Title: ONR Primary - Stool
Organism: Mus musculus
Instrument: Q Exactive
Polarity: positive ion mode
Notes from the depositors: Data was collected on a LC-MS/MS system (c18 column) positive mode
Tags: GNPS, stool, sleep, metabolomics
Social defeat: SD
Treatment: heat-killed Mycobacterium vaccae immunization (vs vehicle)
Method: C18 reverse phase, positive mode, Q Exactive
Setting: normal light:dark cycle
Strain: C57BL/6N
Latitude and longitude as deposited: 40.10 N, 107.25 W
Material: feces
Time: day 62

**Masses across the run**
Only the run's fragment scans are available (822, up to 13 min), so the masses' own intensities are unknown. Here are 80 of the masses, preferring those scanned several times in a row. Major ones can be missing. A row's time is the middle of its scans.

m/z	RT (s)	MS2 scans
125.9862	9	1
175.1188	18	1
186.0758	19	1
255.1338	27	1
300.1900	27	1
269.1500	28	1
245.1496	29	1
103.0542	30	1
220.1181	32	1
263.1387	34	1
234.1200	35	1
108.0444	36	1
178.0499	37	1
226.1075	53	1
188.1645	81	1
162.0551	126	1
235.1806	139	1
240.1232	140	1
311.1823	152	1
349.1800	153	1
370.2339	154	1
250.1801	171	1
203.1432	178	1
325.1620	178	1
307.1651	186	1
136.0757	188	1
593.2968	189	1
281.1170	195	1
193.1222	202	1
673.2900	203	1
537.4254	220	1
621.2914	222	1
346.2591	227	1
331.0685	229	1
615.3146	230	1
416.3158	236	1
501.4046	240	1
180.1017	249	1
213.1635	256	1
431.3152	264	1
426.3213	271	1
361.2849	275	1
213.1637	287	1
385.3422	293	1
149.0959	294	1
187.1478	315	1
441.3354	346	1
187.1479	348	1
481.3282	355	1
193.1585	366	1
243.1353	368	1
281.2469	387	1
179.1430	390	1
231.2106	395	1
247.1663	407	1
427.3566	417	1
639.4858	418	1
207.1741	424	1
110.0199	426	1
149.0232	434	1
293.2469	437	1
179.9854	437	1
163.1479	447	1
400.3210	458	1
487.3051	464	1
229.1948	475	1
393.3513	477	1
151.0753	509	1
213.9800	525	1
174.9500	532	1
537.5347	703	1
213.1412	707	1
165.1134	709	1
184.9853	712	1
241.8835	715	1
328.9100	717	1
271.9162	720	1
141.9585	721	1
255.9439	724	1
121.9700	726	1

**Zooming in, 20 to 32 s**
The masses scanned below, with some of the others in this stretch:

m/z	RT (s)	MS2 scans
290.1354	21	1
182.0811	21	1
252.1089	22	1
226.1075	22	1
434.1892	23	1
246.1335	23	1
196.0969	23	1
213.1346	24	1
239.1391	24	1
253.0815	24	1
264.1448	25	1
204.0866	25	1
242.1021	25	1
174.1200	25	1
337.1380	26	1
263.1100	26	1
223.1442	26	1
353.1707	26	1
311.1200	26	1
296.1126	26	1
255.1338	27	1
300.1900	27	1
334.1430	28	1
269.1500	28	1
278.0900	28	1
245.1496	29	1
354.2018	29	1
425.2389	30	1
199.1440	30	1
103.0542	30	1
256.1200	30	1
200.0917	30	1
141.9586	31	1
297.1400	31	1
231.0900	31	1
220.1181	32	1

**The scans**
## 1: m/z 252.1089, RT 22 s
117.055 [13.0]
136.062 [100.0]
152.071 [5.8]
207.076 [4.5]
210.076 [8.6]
Neutral formula C10H13N5O3 ([M+H]+); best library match Deoxyadenosine, SMILES Nc1ncnc2c1ncn2C1CC(O)C(CO)O1. Class: Nucleosides, nucleotides, and analogues / Purine nucleosides.
Peak formulas, by exact mass: 117.055 = C5H9O3+ (*C1CC(O)C(CO)O1) | 136.062 = C5H6N5+ protonated adenine

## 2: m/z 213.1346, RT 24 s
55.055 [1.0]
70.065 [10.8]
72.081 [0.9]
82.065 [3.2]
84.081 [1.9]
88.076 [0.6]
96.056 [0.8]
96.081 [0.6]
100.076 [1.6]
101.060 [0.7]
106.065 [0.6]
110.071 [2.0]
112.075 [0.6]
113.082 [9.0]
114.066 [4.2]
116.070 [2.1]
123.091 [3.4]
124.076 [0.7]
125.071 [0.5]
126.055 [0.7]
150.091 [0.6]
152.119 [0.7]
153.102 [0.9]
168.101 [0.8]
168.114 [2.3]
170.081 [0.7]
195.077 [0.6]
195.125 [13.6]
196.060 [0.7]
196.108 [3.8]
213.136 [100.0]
The ion is C9H17N4O2+.
Peak formulas, by exact mass: 55.055 = C4H7+ | 70.065 = C4H8N+ | 72.081 = C4H10N+ | 82.065 = C5H8N+ | 84.081 = C5H10N+ | 88.076 = C4H10NO+ | 96.056 = C4H6N3+ | 96.081 = C6H10N+ | 100.076 = C5H10NO+ | 101.060 = C5H9O2+ | 106.065 = C7H8N+ | 110.071 = C5H8N3+ | 113.082 = C4H9N4+ | 114.066 = C4H8N3O+ (C5H9NO lost) | 116.070 = C5H10NO2+ (C4H7N3 lost) | 123.091 = C7H11N2+ (C2H6N2O2 lost) | 124.076 = C7H10NO+ (C2H7N3O lost) | 125.071 = C6H9N2O+ (C3H8N2O lost) | 126.055 = C6H8NO2+ (C3H9N3 lost) | 152.119 = C8H14N3+ (CH3NO2 lost) | 153.102 = C8H13N2O+ (CH4N2O lost) | 168.114 = C8H14N3O+ (CH3NO lost) | 195.125 = C9H15N4O+ (H2O lost) | 196.108 = C9H14N3O2+ (NH3 lost) | 213.136 = precursor

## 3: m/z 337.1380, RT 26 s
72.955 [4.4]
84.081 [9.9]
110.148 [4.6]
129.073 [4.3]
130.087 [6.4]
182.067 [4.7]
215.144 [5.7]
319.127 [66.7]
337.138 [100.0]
Neutral losses: H2O to 319.127. Low-mass fragments fit 130.087 C6H12NO2+, 84.081 C5H10N+.

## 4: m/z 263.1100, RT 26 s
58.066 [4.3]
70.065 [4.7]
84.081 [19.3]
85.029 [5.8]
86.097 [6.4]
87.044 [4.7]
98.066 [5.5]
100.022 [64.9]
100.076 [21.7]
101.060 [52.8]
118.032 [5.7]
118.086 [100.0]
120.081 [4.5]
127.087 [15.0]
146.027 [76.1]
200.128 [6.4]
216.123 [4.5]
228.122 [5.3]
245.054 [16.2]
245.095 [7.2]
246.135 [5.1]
Low-mass fragments fit 127.087 C6H11N2O+, 118.086 C5H12NO2+, 101.060 C5H9O2+, 100.076 C5H10NO+, 86.097 C5H12N+, 85.029 C4H5O2+, 84.081 C5H10N+.

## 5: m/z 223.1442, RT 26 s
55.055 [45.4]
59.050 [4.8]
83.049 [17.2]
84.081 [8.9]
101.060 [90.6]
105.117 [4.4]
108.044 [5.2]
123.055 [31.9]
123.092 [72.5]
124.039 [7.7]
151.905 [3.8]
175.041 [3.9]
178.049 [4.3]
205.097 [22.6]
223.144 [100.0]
Tentative composition C12H19N2O2+.
Peak formulas, by exact mass: 55.055 = C4H7+ | 59.050 = C3H7O+ | 83.049 = C5H7O+ | 84.081 = C5H10N+ | 101.060 = C5H9O2+ | 108.044 = C6H6NO+ | 123.055 = C6H7N2O+ | 123.092 = C7H11N2+ | 124.039 = C6H6NO2+ (C6H13N lost) | 223.144 = precursor

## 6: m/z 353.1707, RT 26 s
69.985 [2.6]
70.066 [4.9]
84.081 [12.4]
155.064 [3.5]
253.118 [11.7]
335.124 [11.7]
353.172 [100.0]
Tentative composition C17H25N2O6+.
Ranked candidates for C17H24N2O6 [M+H]+: COc1ccc([N+](=O)[O-])cc1OCC1CCCN1C(=O)OC(C)(C)C, p=0.16 | COc1cc(OCC2CCCN2C(=O)OC(C)(C)C)ccc1[N+](=O)[O-], p=0.06 | CC(C)(C)OC(=O)NC(CCNC(=O)OCc1ccccc1)C(=O)O, p=0.03 | COc1cc([N+](=O)[O-])ccc1OC1CCN(C(=O)OC(C)(C)C)CC1, p=0.03 | other, p=0.72
Peak formulas, by exact mass: 70.066 = C4H8N+ | 84.081 = C5H10N+ | 253.118 = C12H17N2O4+ | 353.172 = precursor

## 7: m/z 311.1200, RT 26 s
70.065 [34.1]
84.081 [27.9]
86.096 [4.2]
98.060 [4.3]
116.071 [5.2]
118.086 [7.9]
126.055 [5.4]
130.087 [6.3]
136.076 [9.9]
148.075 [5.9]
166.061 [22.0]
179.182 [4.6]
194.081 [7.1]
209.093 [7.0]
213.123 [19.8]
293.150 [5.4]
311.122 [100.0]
Low-mass fragments fit 136.076 C8H10NO+, 130.087 C6H12NO2+, 126.055 C6H8NO2+, 118.086 C5H12NO2+, 116.071 C5H10NO2+, 98.060 C5H8NO+, 86.096 C5H12N+, 84.081 C5H10N+, 70.065 C4H8N+.

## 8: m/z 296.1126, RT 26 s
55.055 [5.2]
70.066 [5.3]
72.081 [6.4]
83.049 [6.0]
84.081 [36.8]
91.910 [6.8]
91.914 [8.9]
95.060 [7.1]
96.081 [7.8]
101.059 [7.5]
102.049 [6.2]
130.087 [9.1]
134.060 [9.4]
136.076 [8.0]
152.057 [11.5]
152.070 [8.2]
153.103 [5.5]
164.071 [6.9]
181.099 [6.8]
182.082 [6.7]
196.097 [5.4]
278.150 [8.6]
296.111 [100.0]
Neutral losses: C5H8O4 to 164.071, C6H10O5 to 134.060. Low-mass fragments fit 136.076 C8H10NO+, 130.087 C6H12NO2+, 96.081 C6H10N+, 95.060 C5H7N2+, 84.081 C5H10N+, 83.049 C5H7O+, 72.081 C4H10N+, 70.066 C4H8N+, 55.055 C4H7+.

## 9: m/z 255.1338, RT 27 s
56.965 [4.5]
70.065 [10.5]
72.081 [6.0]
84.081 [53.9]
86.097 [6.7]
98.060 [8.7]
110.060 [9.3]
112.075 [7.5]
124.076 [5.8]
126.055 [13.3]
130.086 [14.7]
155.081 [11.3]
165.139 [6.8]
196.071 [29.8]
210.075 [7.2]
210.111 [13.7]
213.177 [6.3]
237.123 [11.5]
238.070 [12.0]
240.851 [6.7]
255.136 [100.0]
Neutral losses: H2O to 237.123, C2H7N to 210.075. Low-mass fragments fit 165.139 C10H17N2+, 130.086 C6H12NO2+, 126.055 C6H8NO2+, 124.076 C7H10NO+, 112.075 C6H10NO+, 110.060 C6H8NO+, 98.060 C5H8NO+, 86.097 C5H12N+, 84.081 C5H10N+, 72.081 C4H10N+, 70.065 C4H8N+.

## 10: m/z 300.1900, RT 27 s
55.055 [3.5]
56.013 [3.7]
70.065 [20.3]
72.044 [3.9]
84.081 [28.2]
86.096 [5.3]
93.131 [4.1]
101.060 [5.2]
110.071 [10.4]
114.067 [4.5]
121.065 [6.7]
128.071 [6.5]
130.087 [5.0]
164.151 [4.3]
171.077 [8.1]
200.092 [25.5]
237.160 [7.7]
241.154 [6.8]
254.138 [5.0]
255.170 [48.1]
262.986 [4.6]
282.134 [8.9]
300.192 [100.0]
Low-mass fragments fit 130.087 C6H12NO2+, 110.071 C5H8N3+, 101.060 C5H9O2+, 86.096 C5H12N+, 84.081 C5H10N+, 72.044 C3H6NO+, 70.065 C4H8N+, 56.013 C2H2NO+, 55.055 C4H7+.

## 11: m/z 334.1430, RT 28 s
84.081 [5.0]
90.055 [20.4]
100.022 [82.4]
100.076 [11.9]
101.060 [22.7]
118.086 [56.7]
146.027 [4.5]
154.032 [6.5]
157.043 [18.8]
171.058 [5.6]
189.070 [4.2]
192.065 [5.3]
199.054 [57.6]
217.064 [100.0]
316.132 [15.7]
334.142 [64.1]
Neutral losses: H2O to 316.132. Low-mass fragments fit 118.086 C5H12NO2+, 101.060 C5H9O2+, 100.076 C5H10NO+, 90.055 C3H8NO2+, 84.081 C5H10N+. Ranked ion formulas (unconfirmed): C13H24N3O5S+ 0.45.

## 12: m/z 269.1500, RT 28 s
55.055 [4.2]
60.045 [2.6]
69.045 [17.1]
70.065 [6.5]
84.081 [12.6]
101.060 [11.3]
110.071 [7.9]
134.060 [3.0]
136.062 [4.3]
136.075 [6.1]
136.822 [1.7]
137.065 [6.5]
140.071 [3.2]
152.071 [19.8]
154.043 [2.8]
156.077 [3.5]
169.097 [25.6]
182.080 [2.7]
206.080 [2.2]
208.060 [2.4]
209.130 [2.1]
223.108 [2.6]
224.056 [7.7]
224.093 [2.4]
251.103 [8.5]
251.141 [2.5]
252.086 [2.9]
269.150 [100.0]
Tentative composition C13H21N2O4+. This spectrum alone may not be enough to confirm it.
Peak formulas, by exact mass: 55.055 = C4H7+ | 60.045 = C2H6NO+ | 69.045 = C3H5N2+ | 70.065 = C4H8N+ | 84.081 = C5H10N+ | 101.060 = C5H9O2+ | 134.060 = C8H8NO+ | 136.075 = C8H10NO+ | 140.071 = C7H10NO2+ | 152.071 = C8H10NO2+ | 169.097 = C8H13N2O2+ | 182.080 = C9H12NO3+ (C4H9NO lost) | 206.080 = C11H12NO3+ | 223.108 = C11H15N2O3+ (C2H6O lost) | 269.150 = precursor

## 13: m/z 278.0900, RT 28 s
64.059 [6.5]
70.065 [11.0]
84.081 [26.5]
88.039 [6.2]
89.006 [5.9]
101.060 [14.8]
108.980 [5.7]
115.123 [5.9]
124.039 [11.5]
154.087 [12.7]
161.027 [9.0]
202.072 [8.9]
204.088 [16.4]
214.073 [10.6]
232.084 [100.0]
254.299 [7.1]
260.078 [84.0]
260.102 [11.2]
Neutral losses: CH2O2 to 232.084. Low-mass fragments fit 154.087 C8H12NO2+, 115.123 C6H15N2+, 101.060 C5H9O2+, 88.039 C3H6NO2+, 84.081 C5H10N+, 70.065 C4H8N+.

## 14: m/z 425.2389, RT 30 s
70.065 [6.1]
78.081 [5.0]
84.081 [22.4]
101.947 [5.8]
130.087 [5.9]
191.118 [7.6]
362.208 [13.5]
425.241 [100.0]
The ion is C20H33N4O6+. Class: Carboxylic acids and derivatives. This scan alone may not settle the call.
Peak formulas, by exact mass: 70.065 = C4H8N+ | 84.081 = C5H10N+ | 130.087 = C6H12NO2+ | 191.118 = C11H15N2O+ | 362.208 = C19H28N3O4+ (CH5NO2 lost) | 425.241 = precursor

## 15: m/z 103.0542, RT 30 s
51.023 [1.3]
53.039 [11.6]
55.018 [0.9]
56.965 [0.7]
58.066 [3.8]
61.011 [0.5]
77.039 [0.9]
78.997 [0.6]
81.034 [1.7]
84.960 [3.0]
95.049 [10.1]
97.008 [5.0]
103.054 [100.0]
The ion is C8H7+. This scan alone may not settle the call.

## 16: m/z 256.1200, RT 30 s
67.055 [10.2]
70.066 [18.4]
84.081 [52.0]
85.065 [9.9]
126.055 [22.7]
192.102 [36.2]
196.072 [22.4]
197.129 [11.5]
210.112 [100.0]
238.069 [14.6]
Low-mass fragments fit 126.055 C6H8NO2+, 85.065 C5H9O+, 84.081 C5H10N+, 70.066 C4H8N+, 67.055 C5H7+.

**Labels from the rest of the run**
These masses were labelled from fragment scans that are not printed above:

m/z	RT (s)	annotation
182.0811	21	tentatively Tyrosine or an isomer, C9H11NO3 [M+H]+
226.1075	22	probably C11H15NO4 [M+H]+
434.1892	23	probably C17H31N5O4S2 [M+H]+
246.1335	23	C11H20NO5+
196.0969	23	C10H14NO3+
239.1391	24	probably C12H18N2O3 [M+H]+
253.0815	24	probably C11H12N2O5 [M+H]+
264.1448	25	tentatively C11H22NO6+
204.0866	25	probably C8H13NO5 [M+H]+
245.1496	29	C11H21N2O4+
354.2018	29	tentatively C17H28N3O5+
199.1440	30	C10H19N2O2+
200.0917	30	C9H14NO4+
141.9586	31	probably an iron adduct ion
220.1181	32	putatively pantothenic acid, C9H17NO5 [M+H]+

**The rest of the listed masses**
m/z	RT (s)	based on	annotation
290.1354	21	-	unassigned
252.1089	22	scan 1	putatively Deoxyadenosine, C10H13N5O3 [M+H]+
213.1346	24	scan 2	C9H17N4O2+
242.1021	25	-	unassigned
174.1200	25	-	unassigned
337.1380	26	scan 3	unassigned
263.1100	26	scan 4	unassigned
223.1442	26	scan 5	tentatively C12H19N2O2+
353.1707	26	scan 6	tentatively C17H25N2O6+
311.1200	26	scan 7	unassigned
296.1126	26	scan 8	unassigned
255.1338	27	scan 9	unassigned
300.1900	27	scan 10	unassigned
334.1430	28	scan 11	unassigned
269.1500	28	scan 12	tentatively C13H21N2O4+
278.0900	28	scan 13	unassigned
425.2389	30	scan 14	probably C20H33N4O6+
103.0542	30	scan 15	probably C8H7+
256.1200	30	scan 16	unassigned
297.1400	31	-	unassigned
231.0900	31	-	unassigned